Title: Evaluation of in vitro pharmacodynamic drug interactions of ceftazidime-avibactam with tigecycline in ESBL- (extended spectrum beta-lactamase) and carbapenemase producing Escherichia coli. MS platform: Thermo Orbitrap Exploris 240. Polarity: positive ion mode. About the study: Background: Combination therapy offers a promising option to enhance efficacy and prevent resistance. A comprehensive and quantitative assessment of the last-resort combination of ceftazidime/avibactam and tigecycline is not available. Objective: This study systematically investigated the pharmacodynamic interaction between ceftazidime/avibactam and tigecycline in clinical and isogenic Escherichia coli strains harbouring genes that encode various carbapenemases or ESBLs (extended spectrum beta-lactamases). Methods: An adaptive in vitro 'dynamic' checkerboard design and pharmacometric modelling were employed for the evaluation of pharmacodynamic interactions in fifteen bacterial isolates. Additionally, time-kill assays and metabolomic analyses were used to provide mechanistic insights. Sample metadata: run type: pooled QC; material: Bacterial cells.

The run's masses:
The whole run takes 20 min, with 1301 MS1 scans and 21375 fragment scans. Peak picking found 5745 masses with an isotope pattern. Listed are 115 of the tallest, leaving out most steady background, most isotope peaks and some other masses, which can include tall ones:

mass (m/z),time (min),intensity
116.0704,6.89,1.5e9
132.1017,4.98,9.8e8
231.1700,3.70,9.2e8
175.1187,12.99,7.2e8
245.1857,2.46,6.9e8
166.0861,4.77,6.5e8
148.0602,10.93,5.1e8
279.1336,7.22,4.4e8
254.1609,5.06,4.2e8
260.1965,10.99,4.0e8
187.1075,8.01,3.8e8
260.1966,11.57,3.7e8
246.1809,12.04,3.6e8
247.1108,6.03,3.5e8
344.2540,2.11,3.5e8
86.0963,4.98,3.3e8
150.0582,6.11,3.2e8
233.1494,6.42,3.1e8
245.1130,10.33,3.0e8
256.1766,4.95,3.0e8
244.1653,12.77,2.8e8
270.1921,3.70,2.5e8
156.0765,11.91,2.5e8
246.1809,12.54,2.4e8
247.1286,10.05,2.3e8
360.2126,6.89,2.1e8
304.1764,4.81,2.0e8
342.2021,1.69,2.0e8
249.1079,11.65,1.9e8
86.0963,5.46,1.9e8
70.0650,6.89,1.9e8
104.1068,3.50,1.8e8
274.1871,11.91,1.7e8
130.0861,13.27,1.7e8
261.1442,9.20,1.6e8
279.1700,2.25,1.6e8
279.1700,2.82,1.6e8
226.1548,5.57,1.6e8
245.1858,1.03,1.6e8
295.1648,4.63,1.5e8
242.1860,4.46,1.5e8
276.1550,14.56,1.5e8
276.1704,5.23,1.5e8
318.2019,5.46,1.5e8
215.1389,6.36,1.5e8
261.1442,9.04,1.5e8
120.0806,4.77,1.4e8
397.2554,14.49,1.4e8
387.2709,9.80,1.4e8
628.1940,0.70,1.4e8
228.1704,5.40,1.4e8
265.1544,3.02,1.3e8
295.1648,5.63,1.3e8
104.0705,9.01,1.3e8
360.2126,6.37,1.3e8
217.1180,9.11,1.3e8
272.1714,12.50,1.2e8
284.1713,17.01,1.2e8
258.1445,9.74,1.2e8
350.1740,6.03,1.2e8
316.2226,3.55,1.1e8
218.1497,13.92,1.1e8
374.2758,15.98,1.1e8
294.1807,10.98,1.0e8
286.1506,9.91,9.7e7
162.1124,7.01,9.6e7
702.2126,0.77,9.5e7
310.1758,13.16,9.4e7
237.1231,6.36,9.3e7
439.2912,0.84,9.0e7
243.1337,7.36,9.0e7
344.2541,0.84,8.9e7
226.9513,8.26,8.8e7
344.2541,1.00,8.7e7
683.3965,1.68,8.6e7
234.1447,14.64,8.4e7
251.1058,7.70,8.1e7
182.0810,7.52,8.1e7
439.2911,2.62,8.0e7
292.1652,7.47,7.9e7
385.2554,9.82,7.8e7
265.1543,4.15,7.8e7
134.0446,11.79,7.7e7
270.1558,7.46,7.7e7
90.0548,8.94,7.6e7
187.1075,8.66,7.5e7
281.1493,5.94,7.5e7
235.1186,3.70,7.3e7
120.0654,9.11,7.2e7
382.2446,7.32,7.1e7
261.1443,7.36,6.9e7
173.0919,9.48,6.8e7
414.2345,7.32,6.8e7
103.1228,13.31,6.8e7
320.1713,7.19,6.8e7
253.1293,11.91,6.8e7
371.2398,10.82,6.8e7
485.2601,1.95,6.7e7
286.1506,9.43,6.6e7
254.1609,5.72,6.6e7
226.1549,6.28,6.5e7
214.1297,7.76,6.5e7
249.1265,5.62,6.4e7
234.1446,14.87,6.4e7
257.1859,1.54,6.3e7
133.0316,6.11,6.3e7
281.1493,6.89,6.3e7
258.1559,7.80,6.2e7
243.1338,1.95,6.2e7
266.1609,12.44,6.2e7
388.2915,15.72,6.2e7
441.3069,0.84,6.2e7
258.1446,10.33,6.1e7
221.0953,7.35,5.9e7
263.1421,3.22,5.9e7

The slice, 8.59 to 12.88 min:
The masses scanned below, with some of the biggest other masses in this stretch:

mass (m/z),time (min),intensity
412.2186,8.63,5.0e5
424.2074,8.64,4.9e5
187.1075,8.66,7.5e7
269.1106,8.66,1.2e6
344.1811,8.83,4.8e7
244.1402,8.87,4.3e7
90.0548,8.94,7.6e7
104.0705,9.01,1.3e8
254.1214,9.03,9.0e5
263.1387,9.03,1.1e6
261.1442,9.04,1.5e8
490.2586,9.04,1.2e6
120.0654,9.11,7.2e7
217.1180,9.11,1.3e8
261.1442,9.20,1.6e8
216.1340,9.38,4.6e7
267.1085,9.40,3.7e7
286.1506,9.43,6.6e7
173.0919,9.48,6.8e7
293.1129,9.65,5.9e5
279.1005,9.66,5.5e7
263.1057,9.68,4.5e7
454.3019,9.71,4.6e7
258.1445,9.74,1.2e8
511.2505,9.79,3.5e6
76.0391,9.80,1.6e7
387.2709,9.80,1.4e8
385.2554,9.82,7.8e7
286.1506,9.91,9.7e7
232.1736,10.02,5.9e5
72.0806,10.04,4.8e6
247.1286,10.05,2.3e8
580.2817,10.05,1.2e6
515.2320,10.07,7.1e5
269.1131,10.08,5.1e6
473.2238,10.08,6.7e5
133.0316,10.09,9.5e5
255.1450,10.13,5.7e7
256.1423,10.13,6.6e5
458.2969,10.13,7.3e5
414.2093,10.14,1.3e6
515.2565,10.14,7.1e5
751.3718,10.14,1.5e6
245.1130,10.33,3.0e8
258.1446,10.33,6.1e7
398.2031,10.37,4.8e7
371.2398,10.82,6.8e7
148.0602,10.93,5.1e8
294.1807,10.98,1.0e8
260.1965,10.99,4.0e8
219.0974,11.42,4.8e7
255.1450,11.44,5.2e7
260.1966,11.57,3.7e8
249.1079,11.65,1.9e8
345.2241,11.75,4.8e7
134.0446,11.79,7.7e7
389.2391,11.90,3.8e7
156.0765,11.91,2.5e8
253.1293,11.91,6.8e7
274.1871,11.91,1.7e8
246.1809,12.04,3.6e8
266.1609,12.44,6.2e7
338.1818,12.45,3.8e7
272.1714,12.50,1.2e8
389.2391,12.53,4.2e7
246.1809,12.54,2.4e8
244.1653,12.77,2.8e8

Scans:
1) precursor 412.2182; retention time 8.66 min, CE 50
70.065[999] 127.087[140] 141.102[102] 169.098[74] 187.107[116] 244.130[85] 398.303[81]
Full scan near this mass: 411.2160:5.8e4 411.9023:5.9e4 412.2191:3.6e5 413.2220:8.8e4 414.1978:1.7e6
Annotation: Ion C18H30N5O6+, likely [M+H]+ of C18H29N5O6; structure open. (p = 0.98).
Candidates for C18H29N5O6 [M+H]+, with the chance of each:
- CC(NC(=O)C1CCCN1C(=O)CNC(=O)C(C)NC(=O)C1CCCN1)C(=O)O (in silico) 13%
- CC(N)C(=O)N1CCCC1C(=O)NCC(=O)N1CCCC1C(=O)NC(C)C(=O)O (in silico) 3%
- something else 84%
Peak assignments:
- 244.130 C10H18N3O4+ loss of C8H12N2O2
- 187.107 C8H15N2O3+
- 169.098 C8H13N2O2+
- 141.102 C7H13N2O+
- 127.087 C6H11N2O+
- 70.065 C4H8N+

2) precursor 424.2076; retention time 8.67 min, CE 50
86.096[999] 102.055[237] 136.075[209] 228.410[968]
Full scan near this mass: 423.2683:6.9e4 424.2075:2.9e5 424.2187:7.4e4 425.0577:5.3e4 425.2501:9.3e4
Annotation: Ion C20H30N3O7+, likely [M+H]+ of C20H29N3O7; structure open. (p = 0.71).
Candidates for C20H29N3O7 [M+H]+, with the chance of each:
- Ile-Glu-Tyr, CCC(C)C(N)C(=O)NC(CCC(=O)O)C(=O)NC(Cc1ccc(O)cc1)C(=O)O 28%
- Leu-Tyr-Glu, CC(C)CC(N)C(=O)NC(Cc1ccc(O)cc1)C(=O)NC(CCC(=O)O)C(=O)O 8%
- Leu-Glu-Tyr, CC(C)CC(N)C(=O)NC(CCC(=O)O)C(=O)NC(Cc1ccc(O)cc1)C(=O)O 5%
- Ile-Tyr-Glu, CCC(C)C(N)C(=O)NC(Cc1ccc(O)cc1)C(=O)NC(CCC(=O)O)C(=O)O 3%
- something else 56%
Peak assignments:
- 136.075 C8H10NO+
- 102.055 C4H8NO2+
- 86.096 C5H12N+

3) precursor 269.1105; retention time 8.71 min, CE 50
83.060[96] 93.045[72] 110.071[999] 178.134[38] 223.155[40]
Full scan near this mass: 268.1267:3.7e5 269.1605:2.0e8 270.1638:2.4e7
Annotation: Ion C10H18N2NaO5+, likely [M+Na]+ of C10H18N2O5; structure open. This ion alone may not settle the call. (p = 0.92).
Peak assignments:
- 93.045 C5H5N2+
- 83.060 C4H7N2+ loss of C6H11NaO5

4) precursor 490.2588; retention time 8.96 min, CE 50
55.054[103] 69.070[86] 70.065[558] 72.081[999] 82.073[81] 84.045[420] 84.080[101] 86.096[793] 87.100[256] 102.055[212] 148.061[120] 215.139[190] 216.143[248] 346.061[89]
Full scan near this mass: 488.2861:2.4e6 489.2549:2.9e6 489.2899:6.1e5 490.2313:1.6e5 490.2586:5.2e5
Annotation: Ion C21H37N4O9+, likely [M+H]+ of C21H36N4O9; structure open. What was isolated is the M+1 isotope of that ion. (p = 0.93)

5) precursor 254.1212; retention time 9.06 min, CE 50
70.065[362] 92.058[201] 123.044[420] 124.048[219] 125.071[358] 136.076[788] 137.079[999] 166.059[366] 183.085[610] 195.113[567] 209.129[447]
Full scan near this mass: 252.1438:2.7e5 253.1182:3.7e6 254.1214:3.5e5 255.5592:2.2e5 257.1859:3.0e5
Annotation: Composition C12H17N2O4+; not identified further. What was isolated is the M+1 isotope of that ion. (p = 0.94)

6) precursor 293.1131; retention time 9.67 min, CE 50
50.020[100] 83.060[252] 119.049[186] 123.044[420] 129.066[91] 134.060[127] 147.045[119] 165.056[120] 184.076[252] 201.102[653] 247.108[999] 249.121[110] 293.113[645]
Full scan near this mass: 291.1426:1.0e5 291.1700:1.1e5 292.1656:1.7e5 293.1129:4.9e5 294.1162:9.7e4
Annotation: Ion C14H17N2O5+, likely [M+H]+ of C14H16N2O5; structure open. (p = 0.85). Likely class: Carboxylic acids and derivatives.
Peak assignments:
- 293.113 precursor
- 247.108 C13H15N2O3+ loss of CH2O2
- 201.102 C12H13N2O+ loss of C2H4O4
- 184.076 C12H10NO+ loss of C2H7NO4
- 147.045 C9H7O2+ loss of C5H10N2O3
- 134.060 C8H8NO+ loss of C6H9NO4
- 129.066 C5H9N2O2+ loss of C9H8O3
- 123.044 C7H7O2+ loss of C7H10N2O3
- 119.049 C8H7O+ loss of C6H10N2O4
- 83.060 C4H7N2+

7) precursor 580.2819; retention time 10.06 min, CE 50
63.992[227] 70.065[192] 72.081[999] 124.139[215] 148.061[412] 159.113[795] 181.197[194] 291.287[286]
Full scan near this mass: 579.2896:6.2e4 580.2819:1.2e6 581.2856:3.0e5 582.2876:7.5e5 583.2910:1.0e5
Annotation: Low-mass fragments fit 159.113 C7H15N2O2+, 148.061 C5H10NO4+, 72.081 C4H10N+, 70.065 C4H8N+. Possible markers: 70.065 (proline immonium). Tentative formulas, best first: C23H42N5O12+, score 0.14.

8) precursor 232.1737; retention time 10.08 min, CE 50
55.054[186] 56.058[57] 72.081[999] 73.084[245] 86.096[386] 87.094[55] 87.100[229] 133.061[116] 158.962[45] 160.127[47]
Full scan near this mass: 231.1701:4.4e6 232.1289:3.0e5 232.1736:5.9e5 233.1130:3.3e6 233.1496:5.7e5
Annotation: [M+H]+ of C11H22N2O3; a weak lead is ValylIsoleucine, CCC(C)C(NC(=O)C(N)C(C)C)C(=O)O or something close to it. What was isolated is the M+1 isotope of that ion. (p = 0.51)

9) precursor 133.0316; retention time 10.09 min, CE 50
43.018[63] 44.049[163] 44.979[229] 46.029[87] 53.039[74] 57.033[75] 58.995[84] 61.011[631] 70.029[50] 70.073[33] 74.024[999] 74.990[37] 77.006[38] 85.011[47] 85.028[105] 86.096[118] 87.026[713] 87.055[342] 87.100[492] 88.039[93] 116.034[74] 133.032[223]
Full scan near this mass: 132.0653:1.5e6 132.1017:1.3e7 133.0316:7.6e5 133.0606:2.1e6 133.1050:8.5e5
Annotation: Losses from the precursor: CH2O2 to 87.026. Low-mass fragments fit 87.055 C3H7N2O+, 85.028 C4H5O2+, 70.029 C3H4NO+, 57.033 C3H5O+, 53.039 C4H5+, 43.018 C2H3O+. The spectrum may be mixed.

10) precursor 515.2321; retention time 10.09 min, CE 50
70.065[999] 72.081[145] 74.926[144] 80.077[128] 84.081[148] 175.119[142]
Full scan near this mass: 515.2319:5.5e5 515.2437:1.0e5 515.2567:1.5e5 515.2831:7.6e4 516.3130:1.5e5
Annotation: Ion C20H36N4NaO10+, likely [2M+Na]+ of C10H18N2O5; structure open. This ion alone may not settle the call. (p = 0.89).
Peak assignments:
- 175.119 C6H15N4O2+
- 84.081 C5H10N+
- 72.081 C4H10N+
- 70.065 C4H8N+

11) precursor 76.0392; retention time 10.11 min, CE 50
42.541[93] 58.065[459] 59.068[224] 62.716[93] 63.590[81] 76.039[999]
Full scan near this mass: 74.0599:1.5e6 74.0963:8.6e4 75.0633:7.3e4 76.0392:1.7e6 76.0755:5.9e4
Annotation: Best ion formula, uncertain: C2H6NO2+.

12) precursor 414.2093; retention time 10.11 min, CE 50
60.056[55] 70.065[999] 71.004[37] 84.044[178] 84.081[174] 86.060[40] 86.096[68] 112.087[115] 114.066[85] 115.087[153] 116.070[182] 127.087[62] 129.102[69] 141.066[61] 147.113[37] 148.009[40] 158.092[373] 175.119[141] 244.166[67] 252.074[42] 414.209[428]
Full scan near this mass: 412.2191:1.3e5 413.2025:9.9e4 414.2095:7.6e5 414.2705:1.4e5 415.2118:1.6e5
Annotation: Best ion formula, uncertain: C16H28N7O6+. (p = 0.68).
Candidates for C16H27N7O6 [M+H]+, with the chance of each:
- NC(=O)CCC(NC(=O)C1CCC(=O)N1)C(=O)NC(CCCN=C(N)N)C(=O)O 41%
- something else 59%
Peak assignments:
- 414.209 precursor
- 244.166 C11H22N3O3+ loss of C5H6N4O3
- 175.119 C6H15N4O2+
- 158.092 C6H12N3O2+
- 141.066 C6H9N2O2+
- 129.102 C6H13N2O+
- 127.087 C6H11N2O+
- 116.070 C5H10NO2+
- 115.087 C5H11N2O+
- 114.066 C4H8N3O+
- 112.087 C5H10N3+
- 86.096 C5H12N+
- 86.060 C4H8NO+
- 84.081 C5H10N+
- 84.044 C4H6NO+
- 70.065 C4H8N+

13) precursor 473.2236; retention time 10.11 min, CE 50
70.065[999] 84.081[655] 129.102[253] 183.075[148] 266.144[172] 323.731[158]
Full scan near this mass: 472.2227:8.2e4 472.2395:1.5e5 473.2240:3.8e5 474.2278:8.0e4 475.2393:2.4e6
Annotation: Ion C20H33N4O9+, likely [M+H]+ of C20H32N4O9; structure open. (p = 0.77).
Peak assignments:
- 129.102 C6H13N2O+
- 84.081 C5H10N+
- 70.065 C4H8N+

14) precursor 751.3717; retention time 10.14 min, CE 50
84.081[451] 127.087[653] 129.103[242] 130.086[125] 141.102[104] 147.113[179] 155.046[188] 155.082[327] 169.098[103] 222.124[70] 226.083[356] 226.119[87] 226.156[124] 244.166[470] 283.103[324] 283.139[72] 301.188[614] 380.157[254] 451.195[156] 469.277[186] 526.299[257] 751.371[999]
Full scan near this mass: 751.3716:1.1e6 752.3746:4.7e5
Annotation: Ion C32H51N10O11+, likely [M+H]+ of C32H50N10O11; structure open. (p = 0.73).
Peak assignments:
- 751.371 precursor
- 526.299 C23H40N7O7+
- 451.195 C23H31O9+
- 283.103 C11H15N4O5+
- 244.166 C11H22N3O3+
- 226.119 C10H16N3O3+
- 222.124 C11H16N3O2+
- 155.082 C7H11N2O2+
- 155.046 C6H7N2O3+
- 147.113 C6H15N2O2+
- 141.102 C7H13N2O+
- 130.086 C6H12NO2+
- 129.103 C6H13N2O+
- 127.087 C6H11N2O+
- 84.081 C5H10N+

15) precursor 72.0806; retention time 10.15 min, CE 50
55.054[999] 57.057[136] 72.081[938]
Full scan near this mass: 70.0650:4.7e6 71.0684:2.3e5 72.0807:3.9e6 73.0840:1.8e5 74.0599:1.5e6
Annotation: Composition C4H10N+; not identified further. May be an in-source fragment. (p = 1.00).
Peak assignments:
- 72.081 precursor
- 55.054 C4H7+ loss of NH3

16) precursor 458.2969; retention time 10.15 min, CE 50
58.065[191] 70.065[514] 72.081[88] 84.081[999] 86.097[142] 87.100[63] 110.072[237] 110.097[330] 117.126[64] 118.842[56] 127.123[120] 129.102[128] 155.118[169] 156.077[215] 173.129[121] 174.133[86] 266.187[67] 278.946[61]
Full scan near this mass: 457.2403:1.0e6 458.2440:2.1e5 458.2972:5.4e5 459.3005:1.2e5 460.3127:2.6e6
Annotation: Tentative formulas, best first: C21H40N5O6+, score 0.67. Top candidate: [M+H]+ of C21H39N5O6. Under C21H40N5O6+: peaks explained: 173.129 C8H17N2O2+, 156.077 C6H10N3O2+, 155.118 C8H15N2O+, 129.102 C6H13N2O+, 127.123 C7H15N2+, 110.097 C7H12N+, 110.072 C5H8N3+, 86.097 C5H12N+, 84.081 C5H10N+, 72.081 C4H10N+, 70.065 C4H8N+, 58.065 C3H8N+.

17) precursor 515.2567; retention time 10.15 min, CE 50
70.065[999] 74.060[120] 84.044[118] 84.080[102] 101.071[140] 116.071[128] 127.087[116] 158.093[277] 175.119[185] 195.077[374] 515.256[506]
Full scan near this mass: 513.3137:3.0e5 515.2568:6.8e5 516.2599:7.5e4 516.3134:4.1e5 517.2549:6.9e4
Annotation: Best ion formula, uncertain: C20H35N8O8+. (p = 0.53).
Peak assignments:
- 515.256 precursor
- 195.077 C9H11N2O3+
- 175.119 C6H15N4O2+
- 158.093 C6H12N3O2+
- 127.087 C6H11N2O+
- 116.071 C5H10NO2+
- 101.071 C4H9N2O+
- 84.080 C5H10N+
- 84.044 C4H6NO+
- 74.060 C3H8NO+
- 70.065 C4H8N+

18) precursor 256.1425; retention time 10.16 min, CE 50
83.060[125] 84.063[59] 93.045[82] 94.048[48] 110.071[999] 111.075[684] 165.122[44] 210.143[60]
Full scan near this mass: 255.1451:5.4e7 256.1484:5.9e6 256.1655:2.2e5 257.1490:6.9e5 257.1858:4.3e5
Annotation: Low-mass fragments fit 110.071 C5H8N3+, 93.045 C5H5N2+, 83.060 C4H7N2+. Possible markers: 110.071 (histidine immonium). The spectrum may be mixed.

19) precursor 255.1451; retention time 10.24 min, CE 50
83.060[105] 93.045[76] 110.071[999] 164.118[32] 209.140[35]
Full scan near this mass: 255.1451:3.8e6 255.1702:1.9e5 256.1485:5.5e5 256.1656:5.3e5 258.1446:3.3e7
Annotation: Formula C11H18N4O3, ion [M+H]+. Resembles histidyl-dl-valine (CC(C)C(NC(=O)C(N)Cc1c[nH]cn1)C(=O)O) but not peak for peak; possibly an isomer.
Peak assignments:
- 209.140 C10H17N4O+ loss of CH2O2
- 164.118 C9H14N3+ loss of C2H5NO3
- 110.071 C5H8N3+ loss of C6H11NO3
- 93.045 C5H5N2+ loss of C6H14N2O3
- 83.060 C4H7N2+ loss of C7H12N2O3

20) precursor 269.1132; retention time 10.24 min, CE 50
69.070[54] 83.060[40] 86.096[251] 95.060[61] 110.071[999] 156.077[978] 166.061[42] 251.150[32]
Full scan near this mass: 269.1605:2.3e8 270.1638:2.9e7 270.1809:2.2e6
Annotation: Low-mass fragments fit 110.071 C5H8N3+, 95.060 C5H7N2+, 86.096 C5H12N+, 69.070 C5H9+. Possible markers: 110.071 (histidine immonium), 86.096 (leucine or isoleucine immonium). The spectrum may be mixed.

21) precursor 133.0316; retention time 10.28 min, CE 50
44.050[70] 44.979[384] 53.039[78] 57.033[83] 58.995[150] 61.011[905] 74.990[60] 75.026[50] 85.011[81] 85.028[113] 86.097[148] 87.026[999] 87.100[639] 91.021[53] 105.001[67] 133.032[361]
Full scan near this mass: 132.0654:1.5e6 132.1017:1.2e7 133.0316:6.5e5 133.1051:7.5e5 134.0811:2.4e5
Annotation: Losses from the precursor: CH2O2 to 87.026. Low-mass fragments fit 85.028 C4H5O2+, 57.033 C3H5O+, 53.039 C4H5+. The spectrum may be mixed.

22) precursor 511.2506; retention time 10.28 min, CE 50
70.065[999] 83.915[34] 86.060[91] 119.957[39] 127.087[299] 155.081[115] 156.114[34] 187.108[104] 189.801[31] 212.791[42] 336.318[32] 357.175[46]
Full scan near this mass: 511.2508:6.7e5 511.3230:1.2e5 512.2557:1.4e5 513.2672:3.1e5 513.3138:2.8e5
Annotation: [M+H]+ of C22H34N6O8; a weak lead is CC(NC(=O)C1CCCN1C(=O)CNC(=O)C1CC(O)CN1C(=O)C1CCCN1C(=O)CN)C(=O)O or something close to it. (p = 0.53). Likely class: Polypeptides.
Peak assignments:
- 187.108 C8H15N2O3+
- 155.081 C7H11N2O2+
- 127.087 C6H11N2O+
- 86.060 C4H8NO+
- 70.065 C4H8N+

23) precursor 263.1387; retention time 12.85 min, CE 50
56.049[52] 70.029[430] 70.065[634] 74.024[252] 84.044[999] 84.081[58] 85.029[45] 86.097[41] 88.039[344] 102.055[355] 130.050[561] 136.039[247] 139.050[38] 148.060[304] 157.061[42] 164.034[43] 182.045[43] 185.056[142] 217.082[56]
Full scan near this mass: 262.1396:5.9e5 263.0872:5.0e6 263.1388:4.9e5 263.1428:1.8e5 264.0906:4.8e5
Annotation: Best ion formula, uncertain: C14H19N2O3+. A better scan would help confirm this. (p = 0.72) The spectrum may be mixed.
Peak assignments:
- 164.034 C8H6NO3+ loss of C6H13N
- 157.061 C6H9N2O3+ loss of C8H10
- 136.039 C7H6NO2+ loss of C7H13NO
- 130.050 C5H8NO3+ loss of C9H11N
- 102.055 C4H8NO2+ loss of C10H11NO
- 88.039 C3H6NO2+ loss of C11H13NO
- 86.097 C5H12N+ loss of C9H7NO3
- 85.029 C4H5O2+ loss of C10H14N2O
- 84.081 C5H10N+ loss of C9H9NO3
- 84.044 C4H6NO+ loss of C10H13NO2
- 74.024 C2H4NO2+ loss of C12H15NO
- 70.065 C4H8N+ loss of C10H11NO3
- 70.029 C3H4NO+ loss of C11H15NO2
- 56.049 C3H6N+

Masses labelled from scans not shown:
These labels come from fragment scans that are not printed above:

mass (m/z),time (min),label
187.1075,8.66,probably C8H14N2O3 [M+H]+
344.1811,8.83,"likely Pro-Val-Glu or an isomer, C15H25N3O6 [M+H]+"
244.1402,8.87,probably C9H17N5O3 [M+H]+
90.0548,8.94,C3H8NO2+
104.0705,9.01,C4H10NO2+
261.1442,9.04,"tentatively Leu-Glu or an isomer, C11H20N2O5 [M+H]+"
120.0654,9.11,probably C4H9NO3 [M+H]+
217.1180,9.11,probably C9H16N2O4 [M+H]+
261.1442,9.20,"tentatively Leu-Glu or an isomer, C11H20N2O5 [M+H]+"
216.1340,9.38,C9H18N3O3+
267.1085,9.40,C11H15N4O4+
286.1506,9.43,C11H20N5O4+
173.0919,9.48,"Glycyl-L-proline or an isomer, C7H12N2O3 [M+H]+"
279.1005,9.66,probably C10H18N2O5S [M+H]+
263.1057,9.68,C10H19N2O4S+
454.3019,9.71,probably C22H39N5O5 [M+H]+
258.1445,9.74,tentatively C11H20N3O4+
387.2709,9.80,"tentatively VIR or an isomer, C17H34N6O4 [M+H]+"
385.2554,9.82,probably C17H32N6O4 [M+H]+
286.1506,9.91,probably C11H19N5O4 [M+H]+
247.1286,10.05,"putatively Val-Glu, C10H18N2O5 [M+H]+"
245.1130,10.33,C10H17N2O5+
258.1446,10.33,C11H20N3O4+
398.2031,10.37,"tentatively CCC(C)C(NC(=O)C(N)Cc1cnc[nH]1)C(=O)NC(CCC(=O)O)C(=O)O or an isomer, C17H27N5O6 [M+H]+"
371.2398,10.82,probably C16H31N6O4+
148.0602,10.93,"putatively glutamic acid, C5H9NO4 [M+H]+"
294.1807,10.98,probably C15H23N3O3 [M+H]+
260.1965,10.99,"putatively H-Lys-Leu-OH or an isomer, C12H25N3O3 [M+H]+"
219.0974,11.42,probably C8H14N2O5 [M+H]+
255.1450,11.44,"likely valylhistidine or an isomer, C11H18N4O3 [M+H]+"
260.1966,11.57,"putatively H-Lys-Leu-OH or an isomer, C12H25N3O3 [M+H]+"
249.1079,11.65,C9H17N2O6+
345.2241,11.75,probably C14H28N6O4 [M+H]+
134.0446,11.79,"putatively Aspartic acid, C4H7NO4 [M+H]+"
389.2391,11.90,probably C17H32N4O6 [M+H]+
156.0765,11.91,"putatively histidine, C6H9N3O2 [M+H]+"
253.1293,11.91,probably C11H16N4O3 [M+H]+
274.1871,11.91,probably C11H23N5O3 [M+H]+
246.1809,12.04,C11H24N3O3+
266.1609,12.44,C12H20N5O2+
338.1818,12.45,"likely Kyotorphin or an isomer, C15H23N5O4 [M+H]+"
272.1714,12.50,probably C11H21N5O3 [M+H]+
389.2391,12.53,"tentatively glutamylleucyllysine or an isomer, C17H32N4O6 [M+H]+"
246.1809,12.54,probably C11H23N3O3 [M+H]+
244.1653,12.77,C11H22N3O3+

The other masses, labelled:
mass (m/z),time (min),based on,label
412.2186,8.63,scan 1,probably C18H29N5O6 [M+H]+
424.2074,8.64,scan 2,probably C20H29N3O7 [M+H]+
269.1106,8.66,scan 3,probably C10H18N2O5 [M+Na]+
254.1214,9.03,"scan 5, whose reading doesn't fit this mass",not assigned
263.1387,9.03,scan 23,tentatively C14H19N2O3+ (the spectrum may be mixed)
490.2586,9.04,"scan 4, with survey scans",probably an isotope peak of 489.2548
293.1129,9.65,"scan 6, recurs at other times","probably C14H16N2O5 [M+H]+ (perhaps background, or a peak's tail)"
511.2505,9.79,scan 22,"tentatively CC(NC(=O)C1CCCN1C(=O)CNC(=O)C1CC(O)CN1C(=O)C1CCCN1C(=O)CN)C(=O)O or an isomer, C22H34N6O8 [M+H]+"
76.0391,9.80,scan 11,tentatively C2H6NO2+
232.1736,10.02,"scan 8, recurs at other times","perhaps an isotope peak of C11H23N2O3+ (perhaps background, or a peak's tail)"
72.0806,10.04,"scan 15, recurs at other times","C4H10N+ (perhaps background, or a peak's tail)"
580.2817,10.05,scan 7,not assigned
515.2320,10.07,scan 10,probably C10H18N2O5 [2M+Na]+
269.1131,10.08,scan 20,not assigned
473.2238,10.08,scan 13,probably C20H32N4O9 [M+H]+
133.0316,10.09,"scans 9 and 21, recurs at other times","not assigned (perhaps background, or a peak's tail)"
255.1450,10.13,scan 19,"tentatively histidyl-dl-valine or an isomer, C11H18N4O3 [M+H]+"
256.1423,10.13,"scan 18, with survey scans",probably an isotope peak of 255.1450
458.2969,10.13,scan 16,not assigned
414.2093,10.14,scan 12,tentatively C16H28N7O6+
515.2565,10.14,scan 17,tentatively C20H35N8O8+
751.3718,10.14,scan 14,probably C32H50N10O11 [M+H]+